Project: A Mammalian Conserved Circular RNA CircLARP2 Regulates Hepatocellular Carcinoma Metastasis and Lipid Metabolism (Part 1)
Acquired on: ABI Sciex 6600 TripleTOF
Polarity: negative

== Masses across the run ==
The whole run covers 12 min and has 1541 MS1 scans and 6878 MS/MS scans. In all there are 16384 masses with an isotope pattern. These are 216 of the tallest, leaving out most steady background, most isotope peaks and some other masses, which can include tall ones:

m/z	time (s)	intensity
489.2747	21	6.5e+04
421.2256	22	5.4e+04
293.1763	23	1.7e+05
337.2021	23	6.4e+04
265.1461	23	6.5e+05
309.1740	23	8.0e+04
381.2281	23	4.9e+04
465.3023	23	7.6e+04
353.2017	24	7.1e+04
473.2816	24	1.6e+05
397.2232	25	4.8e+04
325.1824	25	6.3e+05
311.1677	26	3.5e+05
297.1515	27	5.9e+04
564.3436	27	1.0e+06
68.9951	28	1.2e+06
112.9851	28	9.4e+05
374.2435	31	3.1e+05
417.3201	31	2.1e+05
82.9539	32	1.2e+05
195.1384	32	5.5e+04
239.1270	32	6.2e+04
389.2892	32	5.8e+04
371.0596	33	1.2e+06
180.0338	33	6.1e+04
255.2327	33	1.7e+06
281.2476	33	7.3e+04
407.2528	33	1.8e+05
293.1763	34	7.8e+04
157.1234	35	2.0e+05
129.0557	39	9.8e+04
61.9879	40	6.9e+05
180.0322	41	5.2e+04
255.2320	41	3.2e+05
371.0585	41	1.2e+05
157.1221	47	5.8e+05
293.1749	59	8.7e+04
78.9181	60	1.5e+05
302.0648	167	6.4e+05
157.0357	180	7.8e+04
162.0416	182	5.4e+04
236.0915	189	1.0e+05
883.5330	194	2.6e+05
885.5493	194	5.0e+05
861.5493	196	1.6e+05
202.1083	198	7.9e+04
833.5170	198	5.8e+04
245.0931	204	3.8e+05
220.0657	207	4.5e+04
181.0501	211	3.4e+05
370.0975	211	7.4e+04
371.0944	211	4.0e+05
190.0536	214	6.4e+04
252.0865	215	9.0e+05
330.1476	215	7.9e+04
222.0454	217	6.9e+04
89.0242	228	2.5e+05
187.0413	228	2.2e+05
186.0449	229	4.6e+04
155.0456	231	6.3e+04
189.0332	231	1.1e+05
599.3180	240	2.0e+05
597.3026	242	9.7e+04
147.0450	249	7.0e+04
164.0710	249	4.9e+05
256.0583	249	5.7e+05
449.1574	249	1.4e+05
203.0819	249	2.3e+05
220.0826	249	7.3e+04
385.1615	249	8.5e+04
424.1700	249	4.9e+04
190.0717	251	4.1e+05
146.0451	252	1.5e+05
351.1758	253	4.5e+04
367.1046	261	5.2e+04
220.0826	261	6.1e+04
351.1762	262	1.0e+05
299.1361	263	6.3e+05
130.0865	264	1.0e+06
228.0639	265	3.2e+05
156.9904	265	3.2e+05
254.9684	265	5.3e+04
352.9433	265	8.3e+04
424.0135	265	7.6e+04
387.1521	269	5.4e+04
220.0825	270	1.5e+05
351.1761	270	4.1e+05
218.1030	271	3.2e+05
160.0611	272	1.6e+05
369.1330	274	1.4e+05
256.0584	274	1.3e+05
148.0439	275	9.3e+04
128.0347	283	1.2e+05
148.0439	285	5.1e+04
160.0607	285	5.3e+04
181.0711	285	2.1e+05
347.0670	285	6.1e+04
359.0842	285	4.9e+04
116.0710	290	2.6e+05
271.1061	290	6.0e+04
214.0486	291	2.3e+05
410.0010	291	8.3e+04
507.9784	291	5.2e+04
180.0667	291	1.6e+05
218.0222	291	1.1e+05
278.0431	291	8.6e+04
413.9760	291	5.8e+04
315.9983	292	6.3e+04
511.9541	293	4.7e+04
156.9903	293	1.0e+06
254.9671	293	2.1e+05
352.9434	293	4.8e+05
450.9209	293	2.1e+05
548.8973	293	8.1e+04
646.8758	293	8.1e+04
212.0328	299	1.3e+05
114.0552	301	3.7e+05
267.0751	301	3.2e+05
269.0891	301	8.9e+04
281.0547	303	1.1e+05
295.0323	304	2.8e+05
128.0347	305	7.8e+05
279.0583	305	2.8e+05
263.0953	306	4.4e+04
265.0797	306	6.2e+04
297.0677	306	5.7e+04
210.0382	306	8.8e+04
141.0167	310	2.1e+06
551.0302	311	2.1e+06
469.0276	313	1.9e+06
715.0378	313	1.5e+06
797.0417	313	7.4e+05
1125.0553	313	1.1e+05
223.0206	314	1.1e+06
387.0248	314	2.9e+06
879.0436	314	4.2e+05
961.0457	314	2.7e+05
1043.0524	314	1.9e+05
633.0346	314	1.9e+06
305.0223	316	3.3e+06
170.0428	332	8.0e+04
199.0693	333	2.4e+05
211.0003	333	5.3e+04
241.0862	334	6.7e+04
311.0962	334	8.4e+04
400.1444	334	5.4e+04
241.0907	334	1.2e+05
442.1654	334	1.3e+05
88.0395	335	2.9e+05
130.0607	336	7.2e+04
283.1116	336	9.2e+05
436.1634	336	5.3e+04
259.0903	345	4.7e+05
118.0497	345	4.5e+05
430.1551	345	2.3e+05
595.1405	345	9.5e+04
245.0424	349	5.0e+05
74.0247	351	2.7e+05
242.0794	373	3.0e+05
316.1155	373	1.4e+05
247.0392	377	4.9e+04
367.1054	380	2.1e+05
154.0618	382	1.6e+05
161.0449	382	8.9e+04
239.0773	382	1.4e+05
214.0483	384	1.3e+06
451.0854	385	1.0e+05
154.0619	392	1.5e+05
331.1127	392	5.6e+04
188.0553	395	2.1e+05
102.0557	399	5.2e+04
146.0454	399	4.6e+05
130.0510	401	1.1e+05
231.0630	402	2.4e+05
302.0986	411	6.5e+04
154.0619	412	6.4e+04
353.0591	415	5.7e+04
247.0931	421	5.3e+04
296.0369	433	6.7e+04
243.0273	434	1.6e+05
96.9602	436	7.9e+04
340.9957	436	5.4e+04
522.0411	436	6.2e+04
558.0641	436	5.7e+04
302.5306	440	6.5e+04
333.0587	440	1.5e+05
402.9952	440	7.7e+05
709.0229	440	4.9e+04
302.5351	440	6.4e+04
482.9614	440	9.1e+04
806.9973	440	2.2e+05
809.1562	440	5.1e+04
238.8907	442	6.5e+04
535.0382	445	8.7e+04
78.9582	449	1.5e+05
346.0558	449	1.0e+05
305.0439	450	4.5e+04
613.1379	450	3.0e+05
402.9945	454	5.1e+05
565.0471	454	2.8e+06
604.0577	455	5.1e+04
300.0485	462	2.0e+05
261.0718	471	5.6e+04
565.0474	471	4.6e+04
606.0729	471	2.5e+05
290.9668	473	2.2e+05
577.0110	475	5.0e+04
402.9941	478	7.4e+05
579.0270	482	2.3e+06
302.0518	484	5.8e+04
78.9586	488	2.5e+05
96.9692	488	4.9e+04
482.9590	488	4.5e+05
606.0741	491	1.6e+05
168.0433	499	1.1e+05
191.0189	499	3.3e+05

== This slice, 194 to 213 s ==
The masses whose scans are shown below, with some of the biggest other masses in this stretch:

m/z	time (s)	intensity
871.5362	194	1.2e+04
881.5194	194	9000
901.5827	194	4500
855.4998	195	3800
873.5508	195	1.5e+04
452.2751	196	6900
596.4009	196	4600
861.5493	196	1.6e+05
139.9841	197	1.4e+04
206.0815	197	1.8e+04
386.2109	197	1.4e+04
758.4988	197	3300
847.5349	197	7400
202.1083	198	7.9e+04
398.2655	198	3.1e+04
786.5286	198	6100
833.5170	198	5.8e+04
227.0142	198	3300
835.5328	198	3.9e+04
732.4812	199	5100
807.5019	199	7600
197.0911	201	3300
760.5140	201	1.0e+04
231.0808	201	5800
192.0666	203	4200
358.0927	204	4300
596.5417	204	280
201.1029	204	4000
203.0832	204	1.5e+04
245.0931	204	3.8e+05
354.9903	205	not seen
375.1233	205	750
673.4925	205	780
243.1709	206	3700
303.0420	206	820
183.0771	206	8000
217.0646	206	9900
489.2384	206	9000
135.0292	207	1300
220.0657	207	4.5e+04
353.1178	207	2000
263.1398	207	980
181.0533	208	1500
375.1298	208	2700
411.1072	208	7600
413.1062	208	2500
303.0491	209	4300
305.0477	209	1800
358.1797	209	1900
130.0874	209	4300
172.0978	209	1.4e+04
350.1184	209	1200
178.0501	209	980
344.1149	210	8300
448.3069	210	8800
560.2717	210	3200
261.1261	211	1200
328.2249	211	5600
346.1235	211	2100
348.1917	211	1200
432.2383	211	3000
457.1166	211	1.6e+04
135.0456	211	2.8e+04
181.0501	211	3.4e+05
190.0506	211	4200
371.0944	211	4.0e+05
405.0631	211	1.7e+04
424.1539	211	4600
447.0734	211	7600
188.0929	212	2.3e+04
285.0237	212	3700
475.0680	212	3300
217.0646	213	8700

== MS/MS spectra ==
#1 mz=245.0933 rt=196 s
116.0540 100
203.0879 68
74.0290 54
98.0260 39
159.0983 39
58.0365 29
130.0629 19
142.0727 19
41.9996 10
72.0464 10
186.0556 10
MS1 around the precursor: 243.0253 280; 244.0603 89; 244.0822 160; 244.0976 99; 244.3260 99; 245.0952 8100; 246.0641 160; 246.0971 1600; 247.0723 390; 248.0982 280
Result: Ion formula C13H13N2O3-; adduct and structure open. This scan alone may not settle the call. Much of the strong signal is not assigned to this ion.

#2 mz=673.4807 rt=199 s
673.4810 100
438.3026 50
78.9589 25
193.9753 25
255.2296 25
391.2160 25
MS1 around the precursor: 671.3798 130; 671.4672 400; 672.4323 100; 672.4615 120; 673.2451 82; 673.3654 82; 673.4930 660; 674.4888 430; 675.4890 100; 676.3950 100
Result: Ion formula C37H70O8P-; adduct and structure open. This scan alone may not settle the call.

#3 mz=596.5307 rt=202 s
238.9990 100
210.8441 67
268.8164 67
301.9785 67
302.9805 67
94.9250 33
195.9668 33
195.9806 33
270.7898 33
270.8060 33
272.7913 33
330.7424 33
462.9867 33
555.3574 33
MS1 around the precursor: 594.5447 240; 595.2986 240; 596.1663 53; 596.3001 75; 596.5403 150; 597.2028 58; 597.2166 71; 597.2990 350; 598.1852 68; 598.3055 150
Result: Reads as inorganic or metal-containing ion. Estimated probability 0.65.

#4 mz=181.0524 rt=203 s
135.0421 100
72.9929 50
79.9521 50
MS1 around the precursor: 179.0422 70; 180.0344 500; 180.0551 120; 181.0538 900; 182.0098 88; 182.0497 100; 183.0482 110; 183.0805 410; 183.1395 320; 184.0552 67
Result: Ion formula C9H9O4-; adduct and structure open. This scan alone may not settle the call. Much of the strong signal is not assigned to this ion.

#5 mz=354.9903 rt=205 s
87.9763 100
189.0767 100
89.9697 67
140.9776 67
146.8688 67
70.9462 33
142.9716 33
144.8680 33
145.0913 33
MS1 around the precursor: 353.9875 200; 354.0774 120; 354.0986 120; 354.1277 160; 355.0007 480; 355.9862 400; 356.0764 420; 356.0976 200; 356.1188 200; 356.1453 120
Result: Reads as inorganic or metal-containing ion. Estimated probability 0.65.

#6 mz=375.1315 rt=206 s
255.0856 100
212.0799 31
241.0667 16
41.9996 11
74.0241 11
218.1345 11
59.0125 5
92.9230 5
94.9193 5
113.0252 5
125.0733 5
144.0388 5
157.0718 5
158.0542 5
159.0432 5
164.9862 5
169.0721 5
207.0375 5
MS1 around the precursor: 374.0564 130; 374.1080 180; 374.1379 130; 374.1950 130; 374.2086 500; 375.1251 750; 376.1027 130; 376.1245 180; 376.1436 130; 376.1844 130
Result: [M-H]- of C17H20N4O6; probably Riboflavin, Cc1cc2nc3c(=O)[nH]c(=O)nc-3n(CC(O)C(O)C(O)CO)c2cc1C or a near isomer. Estimated probability 0.88. Likely class: Pteridines and derivatives.
Chance of each structure for C17H20N4O6 [M-H]-:
- Riboflavin, Cc1cc2nc3c(=O)[nH]c(=O)nc-3n(CC(O)C(O)C(O)CO)c2cc1C: 0.39
- Cc1ccc2c(nc3c(=O)[nH]c(=O)nc-3n2CC(O)C(O)C(O)CO)c1C: 0.09
- Cc1ccc2nc3c(=O)[nH]c(=O)nc-3n(CC(O)C(O)C(O)CO)c2c1C: 0.04
- not listed: 0.48
Peak assignments:
- m/z 207.0375 C4H7N4O6-
- m/z 157.0718 C5H9N4O2-
- m/z 125.0733 C6H9N2O-
- m/z 113.0252 C5H5O3-
- m/z 74.0241 C2H4NO2-
- m/z 41.9996 CNO-

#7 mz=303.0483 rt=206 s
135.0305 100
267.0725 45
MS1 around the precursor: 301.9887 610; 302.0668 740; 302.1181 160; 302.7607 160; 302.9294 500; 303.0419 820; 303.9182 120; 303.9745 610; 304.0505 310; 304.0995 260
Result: Tentatively Inosine, O=c1nc[nH]c2c1ncn2C1OC(CO)C(O)C1O or a related isomer (C10H12N4O5, [M+Cl]-). Estimated probability 0.63.
Chance of each structure for C10H12N4O5 [M+Cl]-:
- Inosine, O=c1nc[nH]c2c1ncn2C1OC(CO)C(O)C1O: 0.33
- Allopurinol riboside, OCC1OC(n2ncc3c(O)ncnc32)C(O)C1O: 0.05
- not listed: 0.62
Peak assignments:
- m/z 267.0725 C10H11N4O5- (loss of HCl)

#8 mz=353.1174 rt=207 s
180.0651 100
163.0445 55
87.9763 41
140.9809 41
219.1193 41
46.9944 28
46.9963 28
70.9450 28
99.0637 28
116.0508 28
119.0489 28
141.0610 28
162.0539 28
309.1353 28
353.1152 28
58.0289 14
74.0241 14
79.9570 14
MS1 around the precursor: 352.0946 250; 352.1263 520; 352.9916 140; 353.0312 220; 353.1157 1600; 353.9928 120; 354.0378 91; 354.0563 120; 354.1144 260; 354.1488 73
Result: Best ion formula, uncertain: C16H21N2O5S-. Estimated probability 0.58.
Chance of each structure for C16H22N2O5S [M-H]-:
- N-acetyl-methionyl-tyrosine, CSCCC(NC(C)=O)C(=O)NC(Cc1ccc(O)cc1)C(=O)O: 0.38
- CSCCC(NC(C)=O)C(=O)NC(Cc1cccc(O)c1)C(=O)O (in silico): 0.03
- not listed: 0.59
Peak assignments:
- m/z 353.1152 C16H21N2O5S- precursor
- m/z 180.0651 C9H10NO3-
- m/z 163.0445 C6H11O3S-
- m/z 119.0489 C8H7O-
- m/z 116.0508 C8H6N-
- m/z 74.0241 C2H4NO2-
- m/z 58.0289 C2H4NO-
- m/z 46.9963 CH3S-

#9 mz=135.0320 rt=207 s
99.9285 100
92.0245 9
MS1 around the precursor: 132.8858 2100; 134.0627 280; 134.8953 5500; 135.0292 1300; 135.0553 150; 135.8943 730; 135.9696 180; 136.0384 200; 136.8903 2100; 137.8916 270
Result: Elutes with scan 7, which has this ion among its fragments, so it may be a piece formed before the scan. Without that clue: Best ion formula, uncertain: C5H3N4O-. This scan alone may not settle the call. Much of the strong signal is not assigned to this ion. The spectrum may be mixed.

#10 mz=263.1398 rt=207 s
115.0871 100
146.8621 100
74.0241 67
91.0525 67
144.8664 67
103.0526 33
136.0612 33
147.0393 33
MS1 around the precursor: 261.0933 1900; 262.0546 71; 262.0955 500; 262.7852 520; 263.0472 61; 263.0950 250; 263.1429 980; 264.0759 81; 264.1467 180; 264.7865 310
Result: Likely formula C14H20N2O3 ([M-H]-, ion C14H19N2O3-). Estimated probability 0.81.
Peak assignments:
- m/z 115.0871 C5H11N2O-
- m/z 103.0526 C3H7N2O2-
- m/z 91.0525 C2H7N2O2-
- m/z 74.0241 C2H4NO2-

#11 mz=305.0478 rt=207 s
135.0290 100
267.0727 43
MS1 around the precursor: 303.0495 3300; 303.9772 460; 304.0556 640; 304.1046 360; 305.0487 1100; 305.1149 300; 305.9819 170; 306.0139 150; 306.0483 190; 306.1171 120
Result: Tentatively Inosine, O=c1nc[nH]c2c1ncn2C1OC(CO)C(O)C1O or a related isomer (C10H12N4O5, [M+Cl]-). What was isolated is the M+2 isotope of that ion. Estimated probability 0.54.

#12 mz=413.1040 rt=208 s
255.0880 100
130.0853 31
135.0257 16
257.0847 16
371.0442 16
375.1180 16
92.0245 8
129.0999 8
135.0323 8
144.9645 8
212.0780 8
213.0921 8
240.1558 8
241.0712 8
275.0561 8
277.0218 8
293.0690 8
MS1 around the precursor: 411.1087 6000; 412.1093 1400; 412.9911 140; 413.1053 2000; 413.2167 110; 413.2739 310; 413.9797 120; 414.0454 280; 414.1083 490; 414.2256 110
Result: [M+Cl]- of C17H20N4O6; best candidate, uncertain: Riboflavin, Cc1cc2nc3c(=O)[nH]c(=O)nc-3n(CC(O)C(O)C(O)CO)c2cc1C. Estimated probability 0.66. Likely class: Pteridines and derivatives. What was isolated is the M+2 isotope of that ion.

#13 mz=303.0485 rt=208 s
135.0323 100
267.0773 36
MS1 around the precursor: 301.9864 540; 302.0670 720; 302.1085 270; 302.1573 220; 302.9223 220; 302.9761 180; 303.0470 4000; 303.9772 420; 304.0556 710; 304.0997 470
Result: Tentatively Inosine, O=c1nc[nH]c2c1ncn2C1OC(CO)C(O)C1O or a related isomer (C10H12N4O5, [M+Cl]-). Estimated probability 0.63.
Chance of each structure for C10H12N4O5 [M+Cl]-:
- Inosine, O=c1nc[nH]c2c1ncn2C1OC(CO)C(O)C1O: 0.33
- Allopurinol riboside, OCC1OC(n2ncc3c(O)ncnc32)C(O)C1O: 0.05
- not listed: 0.62

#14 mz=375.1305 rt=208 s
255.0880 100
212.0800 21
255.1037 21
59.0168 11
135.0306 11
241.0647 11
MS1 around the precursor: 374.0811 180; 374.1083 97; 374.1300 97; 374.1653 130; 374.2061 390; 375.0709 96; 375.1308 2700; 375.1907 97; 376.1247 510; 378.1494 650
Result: [M-H]- of C17H20N4O6; best candidate, uncertain: Riboflavin, Cc1cc2nc3c(=O)[nH]c(=O)nc-3n(CC(O)C(O)C(O)CO)c2cc1C. Estimated probability 0.51. Likely class: Pteridines and derivatives.
Chance of each structure for C17H20N4O6 [M-H]-:
- Riboflavin, Cc1cc2nc3c(=O)[nH]c(=O)nc-3n(CC(O)C(O)C(O)CO)c2cc1C: 0.51
- Cc1cc(CC(O)C(O)C(O)CO)c2nc3[nH]c(=O)[nH]c(=O)c3nc2c1C: 0.06
- Cc1ccc2c(nc3c(=O)[nH]c(=O)nc-3n2CC(O)C(O)C(O)CO)c1C: 0.05
- Cc1cc2nc3[nH]c(=O)n(CC(O)C(O)C(O)CO)c(=O)c3nc2cc1C: 0.04
- not listed: 0.34

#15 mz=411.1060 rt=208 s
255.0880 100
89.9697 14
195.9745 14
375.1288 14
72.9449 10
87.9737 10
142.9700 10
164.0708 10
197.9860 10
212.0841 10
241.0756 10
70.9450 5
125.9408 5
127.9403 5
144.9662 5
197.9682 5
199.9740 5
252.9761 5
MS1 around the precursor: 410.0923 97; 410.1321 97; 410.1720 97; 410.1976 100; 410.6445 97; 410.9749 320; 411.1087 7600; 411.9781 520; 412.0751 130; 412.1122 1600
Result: Comes out with scan 14, and the two masses fit one molecule, C17H20N4O6, as [M-H]- there and [M+Cl]- here. [M+Cl]- of C17H20N4O6; best candidate, uncertain: Riboflavin, Cc1cc2nc3c(=O)[nH]c(=O)nc-3n(CC(O)C(O)C(O)CO)c2cc1C. Estimated probability 0.68. Likely class: Pteridines and derivatives.
Chance of each structure for C17H20N4O6 [M+Cl]-:
- Riboflavin, Cc1cc2nc3c(=O)[nH]c(=O)nc-3n(CC(O)C(O)C(O)CO)c2cc1C: 0.68
- Cc1cc2nc(-c3nnco3)c(=O)n(CC(O)C(O)C(O)CO)c2cc1C: 0.07
- Cc1cc(CC(O)C(O)C(O)CO)c2nc3[nH]c(=O)[nH]c(=O)c3nc2c1C: 0.05
- Cc1cc2nc3[nH]c(=O)n(CC(O)C(O)C(O)CO)c(=O)c3nc2cc1C: 0.05
- Cc1cccc2c1nc1c(=O)n(C)c(=O)nc-1n2CC(O)C(O)C(O)CO: 0.04
- not listed: 0.11
Peak assignments:
- m/z 375.1288 C17H19N4O6- (loss of HCl)
- m/z 241.0756 C11H14ClN2O2-
- m/z 164.0708 C9H10NO2-

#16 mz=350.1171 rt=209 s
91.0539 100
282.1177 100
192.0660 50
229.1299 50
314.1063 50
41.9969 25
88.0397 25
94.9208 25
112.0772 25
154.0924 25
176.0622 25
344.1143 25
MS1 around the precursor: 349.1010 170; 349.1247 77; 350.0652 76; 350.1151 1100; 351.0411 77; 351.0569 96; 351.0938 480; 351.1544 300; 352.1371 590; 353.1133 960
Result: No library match. Tentative formulas, best first: C17H21NO5P-, score 0.79. If right, neutral C17H22NO5P, [M-H]-. Under C17H21NO5P-: assigned product ions: 112.0772 C6H10NO-, 91.0539 C7H7-, 88.0397 C3H6NO2-, 41.9969 CNO-.

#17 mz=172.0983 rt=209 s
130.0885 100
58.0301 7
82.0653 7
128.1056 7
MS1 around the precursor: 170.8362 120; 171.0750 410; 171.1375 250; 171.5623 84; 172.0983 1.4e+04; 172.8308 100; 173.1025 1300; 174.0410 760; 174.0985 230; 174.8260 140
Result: Tentatively N-acetyl-l-leucine, CC(=O)NC(CC(C)C)C(=O)O or a related isomer (C8H15NO3, [M-H]-). Estimated probability 0.52. Likely class: Carboxylic acids and derivatives.
Peak assignments:
- m/z 130.0885 C6H12NO2- (loss of C2H2O)
- m/z 82.0653 C5H8N- (loss of C3H6O3)
- m/z 58.0301 C2H4NO-

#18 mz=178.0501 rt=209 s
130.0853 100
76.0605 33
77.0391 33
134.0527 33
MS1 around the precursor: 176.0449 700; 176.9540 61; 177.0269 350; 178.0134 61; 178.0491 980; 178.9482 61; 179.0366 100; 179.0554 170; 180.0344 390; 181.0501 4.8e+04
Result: Ion formula C9H8NO3-; adduct and structure open. This scan alone may not settle the call. Much of the strong signal is not assigned to this ion.

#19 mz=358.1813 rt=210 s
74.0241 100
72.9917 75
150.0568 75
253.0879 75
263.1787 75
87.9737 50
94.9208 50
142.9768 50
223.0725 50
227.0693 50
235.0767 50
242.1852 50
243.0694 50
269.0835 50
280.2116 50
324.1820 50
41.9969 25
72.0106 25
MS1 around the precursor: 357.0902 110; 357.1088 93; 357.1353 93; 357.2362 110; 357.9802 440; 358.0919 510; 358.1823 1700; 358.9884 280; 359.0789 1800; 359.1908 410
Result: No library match. Formula: undetermined. By mass alone: 74.0241 C2H4NO2-, 72.9917 C2HO3-, 72.0106 C2H2NO2-. Often a marker: 74.0241 (glycinate); isomers are possible.

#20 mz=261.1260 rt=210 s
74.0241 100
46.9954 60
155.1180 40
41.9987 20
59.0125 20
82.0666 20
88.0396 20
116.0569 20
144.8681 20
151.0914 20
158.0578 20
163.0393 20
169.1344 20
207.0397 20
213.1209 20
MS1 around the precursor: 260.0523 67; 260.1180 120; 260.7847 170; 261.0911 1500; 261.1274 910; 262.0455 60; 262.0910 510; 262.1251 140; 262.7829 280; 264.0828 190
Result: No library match. Tentative formulas, best first: C11H21N2O3S-, score 0.26. By mass alone: 88.0396 C3H6NO2-, 82.0666 C5H8N-, 74.0241 C2H4NO2-, 59.0125 C2H3O2-. Often a marker: 74.0241 (glycinate); isomers are possible. The spectrum may be mixed.

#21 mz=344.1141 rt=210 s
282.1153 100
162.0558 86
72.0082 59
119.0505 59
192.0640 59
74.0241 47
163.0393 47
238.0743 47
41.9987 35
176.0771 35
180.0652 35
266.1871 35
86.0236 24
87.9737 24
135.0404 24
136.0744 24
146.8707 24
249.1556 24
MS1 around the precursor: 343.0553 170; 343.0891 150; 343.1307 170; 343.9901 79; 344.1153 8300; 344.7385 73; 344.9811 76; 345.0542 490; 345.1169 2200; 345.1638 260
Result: Likely formula C18H19NO6 ([M-H]-, ion C18H18NO6-). Estimated probability 0.83.
Chance of each structure:
- O=C(O)C(Cc1ccc(O)cc1)NC(=O)C1C2C=CC(C2)C1C(=O)O as [M-H]-: 0.06
- 3-(4-hydroxyphenyl)-2-[(2-phenylacetyl)amino]propanoic acid, O=C(Cc1ccccc1)NC(Cc1ccc(O)cc1)C(=O)O as [M+HCOO]-: 0.05
- O=C(NC(Cc1ccc(O)cc1)C(=O)O)C(O)Cc1ccc(O)cc1 as [M-H]- (in silico): 0.04
- not listed: 0.85
Peak assignments:
- m/z 282.1153 C17H16NO3- (loss of CH2O3)
- m/z 238.0743 C11H12NO5-
- m/z 180.0652 C9H10NO3-
- m/z 163.0393 C9H7O3-
- m/z 162.0558 C9H8NO2-
- m/z 119.0505 C8H7O-
- m/z 86.0236 C3H4NO2-
- m/z 74.0241 C2H4NO2-
- m/z 72.0082 C2H2NO2-
- m/z 41.9987 CNO-

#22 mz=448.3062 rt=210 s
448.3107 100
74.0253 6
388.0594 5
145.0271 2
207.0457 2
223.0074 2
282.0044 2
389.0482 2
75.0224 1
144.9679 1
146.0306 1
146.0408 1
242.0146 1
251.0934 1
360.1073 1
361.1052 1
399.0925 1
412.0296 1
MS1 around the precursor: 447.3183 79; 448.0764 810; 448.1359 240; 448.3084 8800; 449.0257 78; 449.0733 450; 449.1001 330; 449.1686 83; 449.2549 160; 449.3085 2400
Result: Likely formula C26H43NO5 ([M-H]-, ion C26H42NO5-).

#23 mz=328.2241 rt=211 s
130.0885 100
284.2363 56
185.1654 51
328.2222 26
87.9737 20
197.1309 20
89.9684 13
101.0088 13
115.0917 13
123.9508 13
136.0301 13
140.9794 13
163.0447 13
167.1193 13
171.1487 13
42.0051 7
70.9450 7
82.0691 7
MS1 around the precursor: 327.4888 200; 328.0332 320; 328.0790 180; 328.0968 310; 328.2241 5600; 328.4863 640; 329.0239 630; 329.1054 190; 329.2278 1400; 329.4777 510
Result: Likely formula C16H31N3O4 ([M-H]-, ion C16H30N3O4-). Estimated probability 0.91.
Chance of each structure for C16H31N3O4 [M-H]-:
- Val-Val-Ile, CCC(C)C(NC(=O)C(NC(=O)C(N)C(C)C)C(C)C)C(=O)O: 0.05
- Val-Val-Leu, CC(C)CC(NC(=O)C(NC(=O)C(N)C(C)C)C(C)C)C(=O)O: 0.05
- not listed: 0.90
Peak assignments:
- m/z 328.2222 C16H30N3O4- precursor
- m/z 284.2363 C15H30N3O2- (loss of CO2)
- m/z 197.1309 C10H17N2O2-
- m/z 185.1654 C10H21N2O-
- m/z 171.1487 C9H19N2O-
- m/z 167.1193 C9H15N2O-
- m/z 130.0885 C6H12NO2-

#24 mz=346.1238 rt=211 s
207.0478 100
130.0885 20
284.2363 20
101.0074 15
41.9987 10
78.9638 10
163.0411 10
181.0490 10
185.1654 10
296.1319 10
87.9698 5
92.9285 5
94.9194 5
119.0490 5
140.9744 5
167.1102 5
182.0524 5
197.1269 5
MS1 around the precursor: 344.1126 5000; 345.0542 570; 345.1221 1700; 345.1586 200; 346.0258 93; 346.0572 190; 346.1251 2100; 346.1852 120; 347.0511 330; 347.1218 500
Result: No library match. Tentative formulas, best first: C15H25NO4PS-, score 0.13. By mass alone: 130.0885 C6H12NO2-.

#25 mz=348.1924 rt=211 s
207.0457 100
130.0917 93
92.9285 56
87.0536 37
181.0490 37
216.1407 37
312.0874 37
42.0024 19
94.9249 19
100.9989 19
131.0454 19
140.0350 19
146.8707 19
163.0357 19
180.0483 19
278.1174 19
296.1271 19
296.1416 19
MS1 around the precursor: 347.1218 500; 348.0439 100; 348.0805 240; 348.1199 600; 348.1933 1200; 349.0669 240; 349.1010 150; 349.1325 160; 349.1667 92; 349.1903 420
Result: Best ion formula, uncertain: C18H26N3O4-. This scan alone may not settle the call. Much of the strong signal is not assigned to this ion.

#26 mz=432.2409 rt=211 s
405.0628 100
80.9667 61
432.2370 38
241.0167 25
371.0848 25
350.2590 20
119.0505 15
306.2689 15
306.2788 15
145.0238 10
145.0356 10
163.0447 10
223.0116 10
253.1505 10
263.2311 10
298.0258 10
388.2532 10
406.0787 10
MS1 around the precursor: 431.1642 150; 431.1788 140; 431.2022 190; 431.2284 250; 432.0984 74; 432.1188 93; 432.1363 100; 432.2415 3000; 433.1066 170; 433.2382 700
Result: Best ion formula, uncertain: C21H38NO6S-. This scan alone may not settle the call. Much of the strong signal is not assigned to this ion.

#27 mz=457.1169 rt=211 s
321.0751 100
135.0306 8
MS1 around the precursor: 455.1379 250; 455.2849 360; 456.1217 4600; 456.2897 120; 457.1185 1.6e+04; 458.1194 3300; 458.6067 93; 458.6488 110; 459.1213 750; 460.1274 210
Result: Best ion formula, uncertain: C18H22ClN4O8-. Another ion of the same compound would help confirm this. Estimated probability 0.84.

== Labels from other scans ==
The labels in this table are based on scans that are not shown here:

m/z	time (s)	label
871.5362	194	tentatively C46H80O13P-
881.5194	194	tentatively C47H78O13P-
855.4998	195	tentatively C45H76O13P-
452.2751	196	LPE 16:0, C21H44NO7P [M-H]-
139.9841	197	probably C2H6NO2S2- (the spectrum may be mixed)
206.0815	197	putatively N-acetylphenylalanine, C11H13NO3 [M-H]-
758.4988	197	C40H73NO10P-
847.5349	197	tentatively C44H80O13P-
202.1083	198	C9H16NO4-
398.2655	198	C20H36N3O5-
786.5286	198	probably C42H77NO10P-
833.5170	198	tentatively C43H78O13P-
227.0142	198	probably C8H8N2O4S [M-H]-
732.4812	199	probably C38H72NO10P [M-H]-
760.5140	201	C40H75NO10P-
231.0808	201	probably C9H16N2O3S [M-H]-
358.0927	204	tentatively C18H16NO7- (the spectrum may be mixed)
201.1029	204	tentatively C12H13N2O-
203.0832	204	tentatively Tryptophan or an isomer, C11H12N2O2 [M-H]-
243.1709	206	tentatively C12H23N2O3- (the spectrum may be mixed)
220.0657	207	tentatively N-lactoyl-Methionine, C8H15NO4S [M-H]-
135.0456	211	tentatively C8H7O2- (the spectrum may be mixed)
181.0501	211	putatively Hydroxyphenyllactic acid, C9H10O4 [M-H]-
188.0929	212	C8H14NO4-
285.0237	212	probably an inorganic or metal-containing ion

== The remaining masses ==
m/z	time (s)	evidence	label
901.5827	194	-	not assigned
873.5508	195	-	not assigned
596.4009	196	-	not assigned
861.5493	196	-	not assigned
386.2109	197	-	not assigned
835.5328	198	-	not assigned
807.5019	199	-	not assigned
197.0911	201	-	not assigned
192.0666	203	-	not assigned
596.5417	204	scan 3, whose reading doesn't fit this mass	not assigned
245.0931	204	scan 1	probably C13H13N2O3- (the spectrum may be mixed)
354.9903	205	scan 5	probably an inorganic or metal-containing ion (not in the survey scan, so doubtful)
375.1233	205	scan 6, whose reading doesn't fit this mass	not assigned
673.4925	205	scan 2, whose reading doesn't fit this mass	not assigned
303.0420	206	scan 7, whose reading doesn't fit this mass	not assigned
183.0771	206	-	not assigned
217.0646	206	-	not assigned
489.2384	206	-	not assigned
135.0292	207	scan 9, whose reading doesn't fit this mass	not assigned
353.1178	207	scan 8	tentatively C16H21N2O5S-
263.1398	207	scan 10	probably C14H20N2O3 [M-H]-
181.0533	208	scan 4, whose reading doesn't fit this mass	not assigned
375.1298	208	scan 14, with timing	probably [M-H]- of the molecule that gives 411.1072 (tentatively Riboflavin)
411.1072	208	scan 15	tentatively Riboflavin, C17H20N4O6 [M+Cl]-
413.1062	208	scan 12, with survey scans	probably an isotope peak of 411.1072
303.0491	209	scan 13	tentatively Inosine or an isomer, C10H12N4O5 [M+Cl]-
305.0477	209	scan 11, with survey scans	probably an isotope peak of 303.0491
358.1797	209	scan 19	not assigned
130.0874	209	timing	probably an in-source fragment of the molecule that gives 172.0978 (tentatively N-acetyl-l-leucine or an isomer)
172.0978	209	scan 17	tentatively N-acetyl-l-leucine or an isomer, C8H15NO3 [M-H]-
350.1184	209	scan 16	not assigned
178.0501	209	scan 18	probably C9H8NO3- (the spectrum may be mixed)
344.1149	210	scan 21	probably C18H19NO6 [M-H]-
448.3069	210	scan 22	probably C26H43NO5 [M-H]-
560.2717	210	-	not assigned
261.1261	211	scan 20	not assigned
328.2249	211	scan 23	probably C16H31N3O4 [M-H]-
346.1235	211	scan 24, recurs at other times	not assigned (perhaps background, or a peak's tail)
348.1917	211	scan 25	tentatively C18H26N3O4- (the spectrum may be mixed)
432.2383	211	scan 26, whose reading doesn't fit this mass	not assigned
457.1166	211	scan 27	tentatively C18H22ClN4O8-
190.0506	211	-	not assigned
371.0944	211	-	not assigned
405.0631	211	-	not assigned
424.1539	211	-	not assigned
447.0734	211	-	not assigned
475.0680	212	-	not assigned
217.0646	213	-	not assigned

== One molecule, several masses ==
- At 208 s, 2 masses probably come from one molecule, tentatively Riboflavin (C17H20N4O6): 411.1072 [M+Cl]- and 375.1298 [M-H]-.
- At 209 s, 2 masses probably come from one molecule, tentatively N-acetyl-l-leucine or an isomer (C8H15NO3): 172.0978 [M-H]- and 130.0874 fragment.